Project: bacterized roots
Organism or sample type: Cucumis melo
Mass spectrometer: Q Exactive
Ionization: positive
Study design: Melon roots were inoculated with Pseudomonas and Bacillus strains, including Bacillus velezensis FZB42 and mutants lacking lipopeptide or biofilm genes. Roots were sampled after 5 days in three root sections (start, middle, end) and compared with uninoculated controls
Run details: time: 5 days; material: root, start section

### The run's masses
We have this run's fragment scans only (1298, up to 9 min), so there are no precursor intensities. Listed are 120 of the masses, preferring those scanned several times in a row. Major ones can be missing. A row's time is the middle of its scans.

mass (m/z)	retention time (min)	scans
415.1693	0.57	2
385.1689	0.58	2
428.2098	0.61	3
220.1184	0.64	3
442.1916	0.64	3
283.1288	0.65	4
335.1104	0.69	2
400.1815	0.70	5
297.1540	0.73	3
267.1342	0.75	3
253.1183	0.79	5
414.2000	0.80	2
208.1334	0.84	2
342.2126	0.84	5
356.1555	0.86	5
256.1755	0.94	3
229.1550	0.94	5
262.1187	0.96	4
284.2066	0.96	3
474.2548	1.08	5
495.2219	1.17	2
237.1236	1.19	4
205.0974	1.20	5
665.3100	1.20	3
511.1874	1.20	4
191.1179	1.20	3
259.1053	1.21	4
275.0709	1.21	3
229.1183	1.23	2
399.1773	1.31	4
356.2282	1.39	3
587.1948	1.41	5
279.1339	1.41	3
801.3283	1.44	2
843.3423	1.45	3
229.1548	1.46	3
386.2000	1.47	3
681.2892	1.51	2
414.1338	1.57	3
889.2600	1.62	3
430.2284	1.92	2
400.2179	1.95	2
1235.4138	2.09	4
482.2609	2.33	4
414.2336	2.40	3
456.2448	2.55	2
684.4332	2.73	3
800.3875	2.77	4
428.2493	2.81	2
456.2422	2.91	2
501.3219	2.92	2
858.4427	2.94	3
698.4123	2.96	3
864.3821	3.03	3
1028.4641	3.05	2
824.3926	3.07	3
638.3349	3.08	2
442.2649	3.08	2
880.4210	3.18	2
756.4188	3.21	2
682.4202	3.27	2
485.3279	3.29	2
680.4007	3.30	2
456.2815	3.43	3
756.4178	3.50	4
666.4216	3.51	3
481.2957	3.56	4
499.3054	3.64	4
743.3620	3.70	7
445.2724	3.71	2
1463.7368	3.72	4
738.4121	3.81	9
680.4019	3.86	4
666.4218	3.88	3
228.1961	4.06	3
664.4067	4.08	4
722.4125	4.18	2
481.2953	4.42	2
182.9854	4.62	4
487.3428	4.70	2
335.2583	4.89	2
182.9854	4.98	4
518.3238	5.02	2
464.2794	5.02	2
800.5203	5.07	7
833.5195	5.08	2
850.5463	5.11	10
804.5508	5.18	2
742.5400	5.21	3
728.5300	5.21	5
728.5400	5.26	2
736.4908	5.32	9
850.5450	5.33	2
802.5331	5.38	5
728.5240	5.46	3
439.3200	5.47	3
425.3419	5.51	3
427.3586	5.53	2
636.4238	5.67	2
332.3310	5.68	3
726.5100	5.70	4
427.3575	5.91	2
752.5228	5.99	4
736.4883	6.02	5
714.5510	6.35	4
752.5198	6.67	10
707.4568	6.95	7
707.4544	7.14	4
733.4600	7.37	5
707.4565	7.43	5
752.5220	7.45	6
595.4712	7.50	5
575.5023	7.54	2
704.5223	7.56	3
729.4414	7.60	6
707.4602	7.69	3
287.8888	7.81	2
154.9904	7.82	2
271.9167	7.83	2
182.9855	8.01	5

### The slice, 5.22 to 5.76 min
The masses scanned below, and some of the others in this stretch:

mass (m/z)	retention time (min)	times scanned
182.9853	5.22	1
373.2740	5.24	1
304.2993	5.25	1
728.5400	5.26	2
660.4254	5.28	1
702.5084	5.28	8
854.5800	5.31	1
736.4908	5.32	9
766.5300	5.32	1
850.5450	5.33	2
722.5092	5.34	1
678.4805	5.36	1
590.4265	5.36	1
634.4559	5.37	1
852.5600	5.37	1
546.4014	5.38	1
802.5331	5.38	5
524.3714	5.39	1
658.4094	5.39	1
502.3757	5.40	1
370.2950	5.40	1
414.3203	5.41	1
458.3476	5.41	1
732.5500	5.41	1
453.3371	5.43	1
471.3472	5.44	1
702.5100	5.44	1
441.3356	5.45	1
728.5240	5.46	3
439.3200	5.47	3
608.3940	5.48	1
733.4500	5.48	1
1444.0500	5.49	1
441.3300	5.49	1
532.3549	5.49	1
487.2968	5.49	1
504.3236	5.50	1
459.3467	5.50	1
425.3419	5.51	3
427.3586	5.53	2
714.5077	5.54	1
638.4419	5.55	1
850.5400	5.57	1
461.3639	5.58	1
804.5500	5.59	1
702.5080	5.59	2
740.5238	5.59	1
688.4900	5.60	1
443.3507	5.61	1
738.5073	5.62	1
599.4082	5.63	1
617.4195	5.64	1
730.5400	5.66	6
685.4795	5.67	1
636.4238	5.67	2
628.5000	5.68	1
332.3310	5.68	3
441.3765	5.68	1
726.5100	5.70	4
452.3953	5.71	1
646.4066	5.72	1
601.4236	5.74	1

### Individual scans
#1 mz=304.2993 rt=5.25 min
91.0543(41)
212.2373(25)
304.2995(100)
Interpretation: [M]+ of C21H38N: Benzododecinium, CCCCCCCCCCCC[N+](C)(C)Cc1ccccc1, or an isomer much like it. Estimated probability 0.97. Class: Benzene and substituted derivatives.
Peak formulas, by exact mass:
  m/z 91.0543 C7H7+
  m/z 212.2373 C14H30N+
  m/z 304.2995 C21H38N+ precursor

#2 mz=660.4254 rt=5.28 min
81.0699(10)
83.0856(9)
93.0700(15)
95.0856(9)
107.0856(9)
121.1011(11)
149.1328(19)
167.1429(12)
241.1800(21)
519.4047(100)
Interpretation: Composition C34H63NO9P+; not identified further. Estimated probability 0.92. Class: Glycerophospholipids.
Peak formulas, by exact mass:
  m/z 81.0699 C6H9+
  m/z 83.0856 C6H11+
  m/z 93.0700 C7H9+
  m/z 95.0856 C7H11+
  m/z 107.0856 C8H11+
  m/z 121.1011 C9H13+
  m/z 149.1328 C11H17+
  m/z 167.1429 C11H19O+
  m/z 241.1800 C14H25O3+
  m/z 519.4047 C32H55O5+

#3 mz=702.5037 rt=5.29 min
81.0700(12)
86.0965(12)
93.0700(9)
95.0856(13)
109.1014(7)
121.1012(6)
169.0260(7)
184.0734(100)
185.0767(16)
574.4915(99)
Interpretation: Fragments are those of a phosphatidylcholine. Mass fits PC 30:2, C38H72NO8P, as [M+H]+.
Peak formulas, by exact mass:
  m/z 81.0700 C6H9+
  m/z 86.0965 C5H12N+
  m/z 93.0700 C7H9+
  m/z 95.0856 C7H11+
  m/z 109.1014 C8H13+
  m/z 121.1012 C9H13+
  m/z 169.0260 C4H10O5P+
  m/z 184.0734 C5H15NO4P+

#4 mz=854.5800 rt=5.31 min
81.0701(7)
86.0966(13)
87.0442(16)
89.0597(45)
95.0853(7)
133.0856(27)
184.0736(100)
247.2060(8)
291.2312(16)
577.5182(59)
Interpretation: Precursor ion composition C43H85NO13P+; no structure assigned.
Peak formulas, by exact mass:
  m/z 81.0701 C6H9+
  m/z 86.0966 C5H12N+
  m/z 87.0442 C4H7O2+
  m/z 89.0597 C4H9O2+
  m/z 95.0853 C7H11+
  m/z 133.0856 C6H13O3+
  m/z 184.0736 C5H15NO4P+
  m/z 247.2060 C17H27O+
  m/z 291.2312 C19H31O2+
  m/z 577.5182 C37H69O4+

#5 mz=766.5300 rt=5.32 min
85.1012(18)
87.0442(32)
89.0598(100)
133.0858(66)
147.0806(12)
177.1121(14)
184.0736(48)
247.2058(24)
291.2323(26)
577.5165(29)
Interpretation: Small ions: 133.0858 C6H13O3+, 89.0598 C4H9O2+, 87.0442 C4H7O2+, 85.1012 C6H13+.

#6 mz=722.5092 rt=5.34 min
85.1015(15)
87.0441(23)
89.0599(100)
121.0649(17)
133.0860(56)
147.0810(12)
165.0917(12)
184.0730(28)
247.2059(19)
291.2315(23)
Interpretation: C37H72NO12+; most likely C37H68O12 as [M+NH4]+. No structure assigned. Estimated probability 0.76.
Peak formulas, by exact mass:
  m/z 85.1015 C6H13+
  m/z 87.0441 C4H7O2+
  m/z 89.0599 C4H9O2+
  m/z 121.0649 C8H9O+
  m/z 133.0860 C6H13O3+
  m/z 147.0810 C10H11O+
  m/z 165.0917 C10H13O2+
  m/z 247.2059 C17H27O+
  m/z 291.2315 C19H31O2+
Chance of each structure for C37H68O12 [M+NH4]+:
  CCCCCCCCCc1ccc(OCCOCCOCCOCCOCCOCCOCCOCCOCCOCCOCCO)cc1, p=0.26
  CCCCCCC(C)(C)c1ccc(OCCOCCOCCOCCOCCOCCOCCOCCOCCOCCOCCO)cc1, p=0.08
  other, p=0.66

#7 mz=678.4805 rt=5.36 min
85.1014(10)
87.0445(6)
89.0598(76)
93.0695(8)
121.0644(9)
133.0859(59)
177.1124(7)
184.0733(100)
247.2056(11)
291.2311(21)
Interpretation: Small ions: 133.0859 C6H13O3+, 93.0695 C7H9+, 89.0598 C4H9O2+, 87.0445 C4H7O2+, 85.1014 C6H13+.

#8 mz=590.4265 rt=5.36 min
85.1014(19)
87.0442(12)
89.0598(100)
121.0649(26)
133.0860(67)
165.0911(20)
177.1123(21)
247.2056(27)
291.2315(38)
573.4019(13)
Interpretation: [M+NH4]+ of C31H56O9; a weak lead is CCCCCCCCCc1ccc(OCCOCCOCCOCCOCCOCCOCCOCCO)cc1 or something close to it. Estimated probability 0.52. Class: Phenol ethers.
Peak formulas, by exact mass:
  m/z 85.1014 C6H13+
  m/z 87.0442 C4H7O2+
  m/z 121.0649 C8H9O+
  m/z 165.0911 C10H13O2+
  m/z 247.2056 C17H27O+
  m/z 291.2315 C19H31O2+
  m/z 573.4019 C31H57O9+
Chance of each structure for C31H56O9 [M+NH4]+:
  CCCCCCCCCc1ccc(OCCOCCOCCOCCOCCOCCOCCOCCO)cc1, p=0.30
  CCCCCCC(C)(C)c1ccc(OCCOCCOCCOCCOCCOCCOCCOCCO)cc1, p=0.20
  other, p=0.50

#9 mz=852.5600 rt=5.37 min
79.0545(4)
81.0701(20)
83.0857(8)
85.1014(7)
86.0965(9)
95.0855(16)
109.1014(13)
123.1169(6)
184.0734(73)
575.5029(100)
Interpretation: Composition C43H83NO13P+; not identified further. Estimated probability 0.99. Class: Glycerophospholipids.
Peak formulas, by exact mass:
  m/z 79.0545 C6H7+
  m/z 81.0701 C6H9+
  m/z 83.0857 C6H11+
  m/z 85.1014 C6H13+
  m/z 95.0855 C7H11+
  m/z 109.1014 C8H13+
  m/z 123.1169 C9H15+
  m/z 184.0734 C5H15NO4P+
  m/z 575.5029 C37H67O4+

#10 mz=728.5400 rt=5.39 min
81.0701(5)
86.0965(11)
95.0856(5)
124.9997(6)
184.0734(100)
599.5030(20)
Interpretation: Small ions: 95.0856 C7H11+, 86.0965 C5H12N+.

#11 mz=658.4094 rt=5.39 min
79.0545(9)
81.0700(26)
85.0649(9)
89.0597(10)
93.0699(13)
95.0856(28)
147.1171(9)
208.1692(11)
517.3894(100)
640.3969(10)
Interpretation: Ion formula probably C34H61NO9P+.
Peak formulas, by exact mass:
  m/z 79.0545 C6H7+
  m/z 81.0700 C6H9+
  m/z 85.0649 C5H9O+
  m/z 93.0699 C7H9+
  m/z 95.0856 C7H11+
  m/z 147.1171 C11H15+
  m/z 208.1692 C13H22NO+
  m/z 517.3894 C32H53O5+
  m/z 640.3969 C34H59NO8P+

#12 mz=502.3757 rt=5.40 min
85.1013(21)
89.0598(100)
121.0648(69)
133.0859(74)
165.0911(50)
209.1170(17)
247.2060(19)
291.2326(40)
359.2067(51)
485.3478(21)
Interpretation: C27H52NO7+; most likely C27H48O7 as [M+NH4]+. No structure assigned. Estimated probability 0.99. Class: Benzene and substituted derivatives.
Peak formulas, by exact mass:
  m/z 85.1013 C6H13+
  m/z 121.0648 C8H9O+
  m/z 165.0911 C10H13O2+
  m/z 209.1170 C12H17O3+
  m/z 247.2060 C17H27O+
  m/z 359.2067 C18H31O7+
  m/z 485.3478 C27H49O7+
Chance of each structure for C27H48O7 [M+NH4]+:
  CCCCCCC(C)(C)c1ccc(OCCOCCOCCOCCOCCOCCO)cc1, p=0.21
  CCCCCCCCCc1ccc(OCCOCCOCCOCCOCCOCCO)cc1, p=0.14
  other, p=0.65

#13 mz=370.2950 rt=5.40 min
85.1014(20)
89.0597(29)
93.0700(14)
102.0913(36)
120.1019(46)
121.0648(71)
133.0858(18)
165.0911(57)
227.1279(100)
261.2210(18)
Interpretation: Composition C21H40NO4+; not identified further. Estimated probability 1.00.
Peak formulas, by exact mass:
  m/z 85.1014 C6H13+
  m/z 93.0700 C7H9+
  m/z 121.0648 C8H9O+
  m/z 165.0911 C10H13O2+
  m/z 227.1279 C12H19O4+
  m/z 261.2210 C18H29O+

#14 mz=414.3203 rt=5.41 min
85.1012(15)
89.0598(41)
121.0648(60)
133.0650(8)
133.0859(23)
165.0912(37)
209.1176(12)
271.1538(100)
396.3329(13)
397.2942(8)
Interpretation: C23H44NO5+; most likely C23H40O5 as [M+NH4]+. No structure assigned. Estimated probability 0.99.
Peak formulas, by exact mass:
  m/z 85.1012 C6H13+
  m/z 121.0648 C8H9O+
  m/z 133.0650 C9H9O+
  m/z 165.0912 C10H13O2+
  m/z 209.1176 C12H17O3+
  m/z 271.1538 C14H23O5+
  m/z 397.2942 C23H41O5+

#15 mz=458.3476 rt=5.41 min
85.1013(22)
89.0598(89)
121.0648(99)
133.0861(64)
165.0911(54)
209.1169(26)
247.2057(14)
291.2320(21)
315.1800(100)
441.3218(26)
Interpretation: C25H48NO6+; most likely C25H44O6 as [M+NH4]+. No structure assigned. Estimated probability 1.00.
Peak formulas, by exact mass:
  m/z 85.1013 C6H13+
  m/z 121.0648 C8H9O+
  m/z 165.0911 C10H13O2+
  m/z 209.1169 C12H17O3+
  m/z 247.2057 C17H27O+
  m/z 315.1800 C16H27O6+
  m/z 441.3218 C25H45O6+
Chance of each structure for C25H44O6 [M+NH4]+:
  CCCCCCC(C)(C)c1ccc(OCCOCCOCCOCCOCCO)cc1, p=0.28
  CCCCCCCCCc1ccc(OCCOCCOCCOCCOCCO)cc1, p=0.14
  other, p=0.58

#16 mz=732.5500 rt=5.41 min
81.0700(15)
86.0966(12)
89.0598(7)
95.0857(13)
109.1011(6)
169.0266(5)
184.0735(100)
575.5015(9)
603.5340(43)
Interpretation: Small ions: 109.1011 C8H13+, 95.0857 C7H11+, 89.0598 C4H9O2+, 86.0966 C5H12N+, 81.0700 C6H9+.

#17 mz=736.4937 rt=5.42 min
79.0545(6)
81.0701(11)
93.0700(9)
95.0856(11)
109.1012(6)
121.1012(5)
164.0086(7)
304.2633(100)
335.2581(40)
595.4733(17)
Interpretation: [M+H]+ of C41H70NO8P; a weak lead is LNAPE 36:6|LNAPE 18:3/N-18:3, CCC=CCC=CCC=CCCCCCCCC(=O)NCCOP(=O)(O)OCC(O)COC(=O)CCCCCCCC=CCC=CCC=CCC or something close to it. Estimated probability 0.51. Class: Glycerophospholipids.
Peak formulas, by exact mass:
  m/z 79.0545 C6H7+
  m/z 81.0701 C6H9+
  m/z 93.0700 C7H9+
  m/z 95.0856 C7H11+
  m/z 109.1012 C8H13+
  m/z 121.1012 C9H13+
  m/z 304.2633 C20H34NO+
  m/z 335.2581 C21H35O3+
  m/z 595.4733 C39H63O4+

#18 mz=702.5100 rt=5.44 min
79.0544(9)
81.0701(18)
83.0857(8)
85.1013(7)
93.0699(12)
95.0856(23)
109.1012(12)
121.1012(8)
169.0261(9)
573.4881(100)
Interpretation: Composition C38H73NO8P+; not identified further. Estimated probability 0.99. Class: Glycerophospholipids.
Peak formulas, by exact mass:
  m/z 79.0544 C6H7+
  m/z 81.0701 C6H9+
  m/z 83.0857 C6H11+
  m/z 85.1013 C6H13+
  m/z 93.0699 C7H9+
  m/z 95.0856 C7H11+
  m/z 109.1012 C8H13+
  m/z 121.1012 C9H13+
  m/z 169.0261 C4H10O5P+
  m/z 573.4881 C37H65O4+

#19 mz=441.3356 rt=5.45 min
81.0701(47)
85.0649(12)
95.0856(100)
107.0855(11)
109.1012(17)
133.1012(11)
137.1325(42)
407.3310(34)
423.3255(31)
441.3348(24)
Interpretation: Ion formula probably C29H45O3+. Estimated probability 0.88.
Peak formulas, by exact mass:
  m/z 81.0701 C6H9+
  m/z 85.0649 C5H9O+
  m/z 95.0856 C7H11+
  m/z 107.0855 C8H11+
  m/z 109.1012 C8H13+
  m/z 133.1012 C10H13+
  m/z 137.1325 C10H17+
  m/z 423.3255 C29H43O2+
  m/z 441.3348 C29H45O3+ precursor

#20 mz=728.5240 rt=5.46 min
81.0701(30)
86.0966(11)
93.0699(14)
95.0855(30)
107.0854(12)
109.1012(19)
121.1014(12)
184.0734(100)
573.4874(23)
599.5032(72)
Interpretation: Ion formula probably C40H75NO8P+. Estimated probability 0.58.
Peak formulas, by exact mass:
  m/z 81.0701 C6H9+
  m/z 86.0966 C5H12N+
  m/z 93.0699 C7H9+
  m/z 95.0855 C7H11+
  m/z 107.0854 C8H11+
  m/z 109.1012 C8H13+
  m/z 121.1014 C9H13+
  m/z 184.0734 C5H15NO4P+
  m/z 573.4874 C37H65O4+
  m/z 599.5032 C39H67O4+

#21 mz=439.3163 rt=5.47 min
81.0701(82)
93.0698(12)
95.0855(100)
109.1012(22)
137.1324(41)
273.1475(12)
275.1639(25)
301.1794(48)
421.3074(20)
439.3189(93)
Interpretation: Formula candidates: C24H43N2O5+ 0.87. The first would be C24H42N2O5 as [M+H]+. If C24H43N2O5+: assigned ions: 421.3074 C24H41N2O4+, 137.1324 C10H17+, 109.1012 C8H13+, 95.0855 C7H11+, 93.0698 C7H9+, 81.0701 C6H9+. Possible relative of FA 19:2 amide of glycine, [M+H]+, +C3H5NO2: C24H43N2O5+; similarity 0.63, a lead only.

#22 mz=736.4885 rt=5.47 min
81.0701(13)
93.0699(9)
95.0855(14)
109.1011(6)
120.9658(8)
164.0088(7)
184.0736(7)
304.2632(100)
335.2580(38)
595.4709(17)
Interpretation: Composition C41H71NO8P+; not identified further. Estimated probability 0.96. Class: Glycerophospholipids.
Peak formulas, by exact mass:
  m/z 81.0701 C6H9+
  m/z 93.0699 C7H9+
  m/z 95.0855 C7H11+
  m/z 109.1011 C8H13+
  m/z 184.0736 C5H15NO4P+
  m/z 304.2632 C20H34NO+
  m/z 335.2580 C21H35O3+

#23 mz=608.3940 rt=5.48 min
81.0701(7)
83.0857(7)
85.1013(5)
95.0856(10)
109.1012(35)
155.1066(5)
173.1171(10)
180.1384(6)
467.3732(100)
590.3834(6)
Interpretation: Composition C30H59NO9P+; not identified further. Estimated probability 0.99. Class: Glycerophospholipids.
Peak formulas, by exact mass:
  m/z 81.0701 C6H9+
  m/z 83.0857 C6H11+
  m/z 85.1013 C6H13+
  m/z 95.0856 C7H11+
  m/z 109.1012 C8H13+
  m/z 155.1066 C9H15O2+
  m/z 173.1171 C9H17O3+
  m/z 180.1384 C11H18NO+
  m/z 467.3732 C28H51O5+
  m/z 590.3834 C30H57NO8P+

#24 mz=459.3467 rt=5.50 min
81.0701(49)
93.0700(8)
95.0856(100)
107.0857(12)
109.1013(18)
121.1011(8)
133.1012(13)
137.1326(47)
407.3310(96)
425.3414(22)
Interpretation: Composition C29H47O4+; not identified further. Estimated probability 0.99. Class: Steroids and steroid derivatives.
Peak formulas, by exact mass:
  m/z 81.0701 C6H9+
  m/z 93.0700 C7H9+
  m/z 95.0856 C7H11+
  m/z 107.0857 C8H11+
  m/z 109.1013 C8H13+
  m/z 121.1011 C9H13+
  m/z 133.1012 C10H13+
  m/z 137.1326 C10H17+

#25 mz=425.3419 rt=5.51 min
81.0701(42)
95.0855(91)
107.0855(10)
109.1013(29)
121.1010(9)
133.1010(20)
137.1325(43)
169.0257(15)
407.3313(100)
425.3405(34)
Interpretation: Composition C29H45O2+; not identified further. Estimated probability 0.97. Class: Steroids and steroid derivatives.
Peak formulas, by exact mass:
  m/z 81.0701 C6H9+
  m/z 95.0855 C7H11+
  m/z 107.0855 C8H11+
  m/z 109.1013 C8H13+
  m/z 121.1010 C9H13+
  m/z 133.1010 C10H13+
  m/z 137.1325 C10H17+
  m/z 407.3313 C29H43O+
  m/z 425.3405 C29H45O2+ precursor

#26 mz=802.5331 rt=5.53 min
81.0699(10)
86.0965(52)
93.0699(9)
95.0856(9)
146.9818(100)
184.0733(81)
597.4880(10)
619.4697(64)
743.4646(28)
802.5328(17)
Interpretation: Lipid PC 36:5 (C44H78NO8P, [M+Na]+); chains and positions are not fixed. Estimated probability 0.92.
Peak formulas, by exact mass:
  m/z 81.0699 C6H9+
  m/z 86.0965 C5H12N+
  m/z 93.0699 C7H9+
  m/z 95.0856 C7H11+
  m/z 146.9818 C2H5NaO4P+
  m/z 743.4646 C41H69NaO8P+
  m/z 802.5328 C44H78NNaO8P+ precursor

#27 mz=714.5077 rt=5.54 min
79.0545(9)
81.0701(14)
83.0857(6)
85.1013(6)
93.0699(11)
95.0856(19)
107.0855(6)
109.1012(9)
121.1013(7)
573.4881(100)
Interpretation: PE 34:3, C39H72NO8P, [M+H]+; phosphatidylethanolamine by its class-specific fragments.
Peak formulas, by exact mass:
  m/z 79.0545 C6H7+
  m/z 81.0701 C6H9+
  m/z 83.0857 C6H11+
  m/z 85.1013 C6H13+
  m/z 93.0699 C7H9+
  m/z 95.0856 C7H11+
  m/z 107.0855 C8H11+
  m/z 109.1012 C8H13+
  m/z 121.1013 C9H13+
  m/z 573.4881 C37H65O4+

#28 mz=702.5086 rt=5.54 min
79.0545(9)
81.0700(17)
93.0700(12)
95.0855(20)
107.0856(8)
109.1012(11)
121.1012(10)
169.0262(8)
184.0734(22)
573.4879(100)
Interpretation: Composition C38H73NO8P+; not identified further. Estimated probability 0.99. Class: Glycerophospholipids.
Peak formulas, by exact mass:
  m/z 79.0545 C6H7+
  m/z 81.0700 C6H9+
  m/z 93.0700 C7H9+
  m/z 95.0855 C7H11+
  m/z 107.0856 C8H11+
  m/z 109.1012 C8H13+
  m/z 121.1012 C9H13+
  m/z 169.0262 C4H10O5P+
  m/z 184.0734 C5H15NO4P+
  m/z 573.4879 C37H65O4+

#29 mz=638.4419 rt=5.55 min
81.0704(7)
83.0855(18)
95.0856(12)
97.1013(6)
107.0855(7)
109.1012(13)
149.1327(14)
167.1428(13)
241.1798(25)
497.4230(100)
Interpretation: Composition C32H65NO9P+; not identified further.

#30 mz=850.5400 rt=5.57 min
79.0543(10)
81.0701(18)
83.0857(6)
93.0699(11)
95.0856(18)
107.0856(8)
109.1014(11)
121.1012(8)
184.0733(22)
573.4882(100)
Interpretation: Composition C43H81NO13P+; not identified further. Estimated probability 0.99. Class: Glycerophospholipids.
Peak formulas, by exact mass:
  m/z 79.0543 C6H7+
  m/z 81.0701 C6H9+
  m/z 83.0857 C6H11+
  m/z 93.0699 C7H9+
  m/z 95.0856 C7H11+
  m/z 107.0856 C8H11+
  m/z 109.1014 C8H13+
  m/z 121.1012 C9H13+
  m/z 184.0733 C5H15NO4P+
  m/z 573.4882 C37H65O4+

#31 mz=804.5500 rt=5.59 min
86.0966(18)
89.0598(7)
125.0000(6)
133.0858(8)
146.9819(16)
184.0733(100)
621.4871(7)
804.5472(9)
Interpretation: Lipid PC 38:7 (C46H78NO8P, [M+H]+); chains and positions are not fixed. Estimated probability 0.91.
Peak formulas, by exact mass:
  m/z 86.0966 C5H12N+
  m/z 125.0000 C2H6O4P+
  m/z 184.0733 C5H15NO4P+
  m/z 804.5472 C46H79NO8P+ precursor

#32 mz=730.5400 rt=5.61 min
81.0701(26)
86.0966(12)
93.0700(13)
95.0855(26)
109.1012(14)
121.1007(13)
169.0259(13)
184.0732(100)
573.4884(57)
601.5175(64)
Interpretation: [M+H]+ of PC 32:2, C40H76NO8P (rule-based lipid annotation). Sum composition; the individual chains are not resolved.
Peak formulas, by exact mass:
  m/z 81.0701 C6H9+
  m/z 86.0966 C5H12N+
  m/z 93.0700 C7H9+
  m/z 95.0855 C7H11+
  m/z 109.1012 C8H13+
  m/z 121.1007 C9H13+
  m/z 169.0259 C4H10O5P+
  m/z 184.0732 C5H15NO4P+
  m/z 573.4884 C37H65O4+
  m/z 601.5175 C39H69O4+

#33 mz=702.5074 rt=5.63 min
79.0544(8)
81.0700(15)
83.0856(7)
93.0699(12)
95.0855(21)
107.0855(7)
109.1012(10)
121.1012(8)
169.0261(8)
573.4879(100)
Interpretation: Composition C38H73NO8P+; not identified further. Estimated probability 0.99. Class: Glycerophospholipids.
Peak formulas, by exact mass:
  m/z 79.0544 C6H7+
  m/z 81.0700 C6H9+
  m/z 83.0856 C6H11+
  m/z 93.0699 C7H9+
  m/z 95.0855 C7H11+
  m/z 107.0855 C8H11+
  m/z 109.1012 C8H13+
  m/z 121.1012 C9H13+
  m/z 169.0261 C4H10O5P+
  m/z 573.4879 C37H65O4+

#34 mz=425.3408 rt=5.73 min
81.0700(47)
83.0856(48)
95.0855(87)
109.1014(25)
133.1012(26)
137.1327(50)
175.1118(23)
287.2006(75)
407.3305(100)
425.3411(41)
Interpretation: Composition C29H45O2+; not identified further. Estimated probability 0.97. Class: Steroids and steroid derivatives.
Peak formulas, by exact mass:
  m/z 81.0700 C6H9+
  m/z 83.0856 C6H11+
  m/z 95.0855 C7H11+
  m/z 109.1014 C8H13+
  m/z 133.1012 C10H13+
  m/z 137.1327 C10H17+
  m/z 175.1118 C12H15O+
  m/z 287.2006 C19H27O2+
  m/z 407.3305 C29H43O+
  m/z 425.3411 C29H45O2+ precursor

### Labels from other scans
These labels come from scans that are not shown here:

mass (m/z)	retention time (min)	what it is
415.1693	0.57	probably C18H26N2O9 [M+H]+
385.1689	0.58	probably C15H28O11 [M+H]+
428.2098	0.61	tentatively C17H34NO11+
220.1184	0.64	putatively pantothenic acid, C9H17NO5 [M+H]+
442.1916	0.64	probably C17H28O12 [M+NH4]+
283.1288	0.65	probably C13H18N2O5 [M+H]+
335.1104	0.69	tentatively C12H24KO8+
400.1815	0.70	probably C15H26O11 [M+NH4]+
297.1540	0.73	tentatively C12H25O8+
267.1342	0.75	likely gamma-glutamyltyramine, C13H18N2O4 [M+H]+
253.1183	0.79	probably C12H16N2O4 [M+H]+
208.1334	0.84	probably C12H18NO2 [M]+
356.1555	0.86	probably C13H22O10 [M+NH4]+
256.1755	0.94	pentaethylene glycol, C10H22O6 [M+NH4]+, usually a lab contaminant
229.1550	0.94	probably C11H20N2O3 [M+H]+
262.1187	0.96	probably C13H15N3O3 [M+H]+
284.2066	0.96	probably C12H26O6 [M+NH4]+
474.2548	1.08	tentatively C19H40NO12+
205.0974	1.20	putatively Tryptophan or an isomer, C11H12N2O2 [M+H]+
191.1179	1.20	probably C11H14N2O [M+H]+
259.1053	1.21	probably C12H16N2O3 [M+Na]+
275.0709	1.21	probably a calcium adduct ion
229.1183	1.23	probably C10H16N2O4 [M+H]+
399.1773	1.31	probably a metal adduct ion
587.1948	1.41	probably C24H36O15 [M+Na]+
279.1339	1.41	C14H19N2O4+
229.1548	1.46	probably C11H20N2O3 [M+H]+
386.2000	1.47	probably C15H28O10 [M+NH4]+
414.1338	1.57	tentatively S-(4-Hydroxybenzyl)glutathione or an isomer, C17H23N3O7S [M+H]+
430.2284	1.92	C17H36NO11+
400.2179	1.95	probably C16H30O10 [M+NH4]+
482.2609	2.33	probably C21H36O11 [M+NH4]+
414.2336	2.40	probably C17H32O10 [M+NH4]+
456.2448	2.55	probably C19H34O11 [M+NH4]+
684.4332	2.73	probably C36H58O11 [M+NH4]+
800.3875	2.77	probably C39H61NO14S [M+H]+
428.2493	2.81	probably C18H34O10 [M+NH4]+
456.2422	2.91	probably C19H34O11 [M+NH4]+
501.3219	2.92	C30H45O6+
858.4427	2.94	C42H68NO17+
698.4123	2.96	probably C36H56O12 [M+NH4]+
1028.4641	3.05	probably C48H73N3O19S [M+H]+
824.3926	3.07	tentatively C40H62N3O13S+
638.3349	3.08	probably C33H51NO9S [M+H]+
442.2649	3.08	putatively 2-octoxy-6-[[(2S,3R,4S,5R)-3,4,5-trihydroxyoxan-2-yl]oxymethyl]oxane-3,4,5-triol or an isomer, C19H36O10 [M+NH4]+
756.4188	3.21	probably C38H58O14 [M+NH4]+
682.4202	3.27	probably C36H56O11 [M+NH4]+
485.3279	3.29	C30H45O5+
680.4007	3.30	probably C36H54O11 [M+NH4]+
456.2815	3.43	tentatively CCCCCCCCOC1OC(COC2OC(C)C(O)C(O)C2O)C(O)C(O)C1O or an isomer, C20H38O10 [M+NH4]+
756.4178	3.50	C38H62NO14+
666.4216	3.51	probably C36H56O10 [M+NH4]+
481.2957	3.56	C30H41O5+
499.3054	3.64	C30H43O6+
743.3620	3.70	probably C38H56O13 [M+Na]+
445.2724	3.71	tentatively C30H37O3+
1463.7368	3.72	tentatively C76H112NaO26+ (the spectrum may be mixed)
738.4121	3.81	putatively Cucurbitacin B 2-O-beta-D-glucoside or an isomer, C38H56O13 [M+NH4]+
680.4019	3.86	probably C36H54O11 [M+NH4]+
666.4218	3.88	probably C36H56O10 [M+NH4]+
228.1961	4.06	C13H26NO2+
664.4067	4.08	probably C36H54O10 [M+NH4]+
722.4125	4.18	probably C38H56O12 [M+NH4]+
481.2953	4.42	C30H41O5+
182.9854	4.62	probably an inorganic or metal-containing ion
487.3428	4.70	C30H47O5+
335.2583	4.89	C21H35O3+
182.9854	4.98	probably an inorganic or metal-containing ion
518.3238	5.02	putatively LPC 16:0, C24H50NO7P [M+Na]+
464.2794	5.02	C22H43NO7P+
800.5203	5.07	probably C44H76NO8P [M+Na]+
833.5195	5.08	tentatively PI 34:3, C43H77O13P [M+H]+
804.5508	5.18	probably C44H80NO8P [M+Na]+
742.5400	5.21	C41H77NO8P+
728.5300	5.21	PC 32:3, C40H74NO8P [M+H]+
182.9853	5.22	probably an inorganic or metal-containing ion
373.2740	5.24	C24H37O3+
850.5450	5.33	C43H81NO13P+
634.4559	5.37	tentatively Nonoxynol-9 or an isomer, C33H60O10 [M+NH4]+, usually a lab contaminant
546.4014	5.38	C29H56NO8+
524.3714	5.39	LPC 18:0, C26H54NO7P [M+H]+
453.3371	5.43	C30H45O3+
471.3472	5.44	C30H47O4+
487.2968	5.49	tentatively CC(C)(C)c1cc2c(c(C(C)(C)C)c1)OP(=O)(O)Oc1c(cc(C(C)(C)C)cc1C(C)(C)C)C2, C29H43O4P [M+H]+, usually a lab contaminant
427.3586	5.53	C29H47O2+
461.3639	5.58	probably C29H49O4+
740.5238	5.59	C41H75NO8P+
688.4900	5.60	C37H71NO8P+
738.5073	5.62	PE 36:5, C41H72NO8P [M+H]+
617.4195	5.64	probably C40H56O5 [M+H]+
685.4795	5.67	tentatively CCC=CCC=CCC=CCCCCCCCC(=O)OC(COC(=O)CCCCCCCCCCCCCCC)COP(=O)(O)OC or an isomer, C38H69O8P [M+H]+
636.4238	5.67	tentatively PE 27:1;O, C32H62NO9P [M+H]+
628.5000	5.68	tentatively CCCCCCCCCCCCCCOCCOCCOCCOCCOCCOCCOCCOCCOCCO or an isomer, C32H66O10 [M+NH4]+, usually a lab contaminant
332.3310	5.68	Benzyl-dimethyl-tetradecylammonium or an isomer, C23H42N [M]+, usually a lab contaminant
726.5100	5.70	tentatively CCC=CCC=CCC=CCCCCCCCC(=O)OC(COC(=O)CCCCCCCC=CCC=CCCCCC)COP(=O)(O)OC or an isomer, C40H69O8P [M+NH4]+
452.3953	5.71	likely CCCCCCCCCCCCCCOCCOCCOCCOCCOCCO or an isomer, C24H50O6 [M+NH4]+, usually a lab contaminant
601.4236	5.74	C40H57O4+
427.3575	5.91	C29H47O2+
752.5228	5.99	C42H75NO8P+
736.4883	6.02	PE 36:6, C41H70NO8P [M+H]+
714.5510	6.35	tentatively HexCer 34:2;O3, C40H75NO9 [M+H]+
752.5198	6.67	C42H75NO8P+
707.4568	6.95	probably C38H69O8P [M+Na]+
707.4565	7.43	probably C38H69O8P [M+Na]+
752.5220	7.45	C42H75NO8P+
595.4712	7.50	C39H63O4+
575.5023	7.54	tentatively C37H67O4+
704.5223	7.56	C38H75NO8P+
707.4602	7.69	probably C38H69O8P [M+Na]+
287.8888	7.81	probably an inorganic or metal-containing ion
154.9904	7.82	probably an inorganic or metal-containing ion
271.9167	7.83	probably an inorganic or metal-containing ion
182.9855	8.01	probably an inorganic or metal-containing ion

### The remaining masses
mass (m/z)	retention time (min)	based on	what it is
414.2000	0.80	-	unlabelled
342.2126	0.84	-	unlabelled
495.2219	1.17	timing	probably [2M+Na]+ of the molecule that gives 259.1053 (C12H16N2O3)
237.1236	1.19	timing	probably [M+H]+ of the molecule that gives 259.1053 (C12H16N2O3)
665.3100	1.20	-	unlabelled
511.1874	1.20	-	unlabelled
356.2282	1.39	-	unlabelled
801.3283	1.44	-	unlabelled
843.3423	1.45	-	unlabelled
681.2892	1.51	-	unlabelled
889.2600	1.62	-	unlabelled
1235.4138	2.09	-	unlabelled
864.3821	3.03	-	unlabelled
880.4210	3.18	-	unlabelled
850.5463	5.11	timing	probably [M+NH4]+ of the molecule that gives 833.5195 (tentatively PI 34:3)
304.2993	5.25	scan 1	Benzododecinium or an isomer, C21H38N [M]+, usually a lab contaminant
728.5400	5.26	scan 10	unlabelled
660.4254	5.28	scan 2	C34H63NO9P+
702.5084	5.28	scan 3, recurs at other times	PC 30:2, C38H72NO8P [M+H]+ (perhaps background, or a peak's tail)
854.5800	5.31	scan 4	C43H85NO13P+
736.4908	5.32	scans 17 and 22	tentatively LNAPE 36:6|LNAPE 18:3/N-18:3 or an isomer, C41H70NO8P [M+H]+
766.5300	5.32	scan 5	unlabelled
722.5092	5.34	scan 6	probably C37H68O12 [M+NH4]+
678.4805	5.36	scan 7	unlabelled
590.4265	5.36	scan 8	tentatively CCCCCCCCCc1ccc(OCCOCCOCCOCCOCCOCCOCCOCCO)cc1 or an isomer, C31H56O9 [M+NH4]+, usually a lab contaminant
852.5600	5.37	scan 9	C43H83NO13P+
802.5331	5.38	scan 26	PC 36:5, C44H78NO8P [M+Na]+
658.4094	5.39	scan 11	tentatively C34H61NO9P+
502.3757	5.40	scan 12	probably C27H48O7 [M+NH4]+
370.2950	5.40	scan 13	C21H40NO4+
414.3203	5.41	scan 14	probably C23H40O5 [M+NH4]+
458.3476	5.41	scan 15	probably C25H44O6 [M+NH4]+
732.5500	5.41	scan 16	unlabelled
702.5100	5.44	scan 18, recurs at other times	C38H73NO8P+ (perhaps background, or a peak's tail)
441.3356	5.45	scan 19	tentatively C29H45O3+
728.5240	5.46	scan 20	tentatively C40H75NO8P+
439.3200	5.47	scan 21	unlabelled
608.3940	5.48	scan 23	C30H59NO9P+
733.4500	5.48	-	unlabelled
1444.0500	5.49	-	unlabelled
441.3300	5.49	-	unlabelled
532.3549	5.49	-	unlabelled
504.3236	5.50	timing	probably [M+NH4]+ of the molecule that gives 487.2968 (C29H43O4P), usually a lab contaminant
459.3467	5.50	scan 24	C29H47O4+
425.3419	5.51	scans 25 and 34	C29H45O2+
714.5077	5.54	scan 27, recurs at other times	PE 34:3, C39H72NO8P [M+H]+ (perhaps background, or a peak's tail)
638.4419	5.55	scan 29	probably C32H65NO9P+
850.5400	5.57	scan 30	C43H81NO13P+
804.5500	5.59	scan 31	PC 38:7, C46H78NO8P [M+H]+
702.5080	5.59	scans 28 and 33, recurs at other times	C38H73NO8P+ (perhaps background, or a peak's tail)
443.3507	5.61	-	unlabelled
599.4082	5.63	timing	probably [M+H-H2O]+ of the molecule that gives 617.4195 (C40H56O5)
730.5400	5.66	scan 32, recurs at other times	PC 32:2, C40H76NO8P [M+H]+ (perhaps background, or a peak's tail)
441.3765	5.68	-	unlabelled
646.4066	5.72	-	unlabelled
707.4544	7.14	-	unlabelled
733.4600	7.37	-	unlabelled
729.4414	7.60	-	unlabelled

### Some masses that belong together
- At 1.21 min, 3 masses probably come from one molecule, C12H16N2O3: 259.1053 [M+Na]+, 237.1236 [M+H]+ and 495.2219 [2M+Na]+.
- At 5.08 min, 2 masses probably come from one molecule, tentatively PI 34:3 (C43H77O13P): 833.5195 [M+H]+ and 850.5463 [M+NH4]+.
- At 5.49 min, 2 masses probably come from one molecule, tentatively CC(C)(C)c1cc2c(c(C(C)(C)C)c1)OP(=O)(O)Oc1c(cc(C(C)(C)C)cc1C(C)(C)C)C2 (C29H43O4P), usually a lab contaminant: 487.2968 [M+H]+ and 504.3236 [M+NH4]+.
- At 5.64 min, 2 masses probably come from one molecule, C40H56O5: 617.4195 [M+H]+ and 599.4082 [M+H-H2O]+.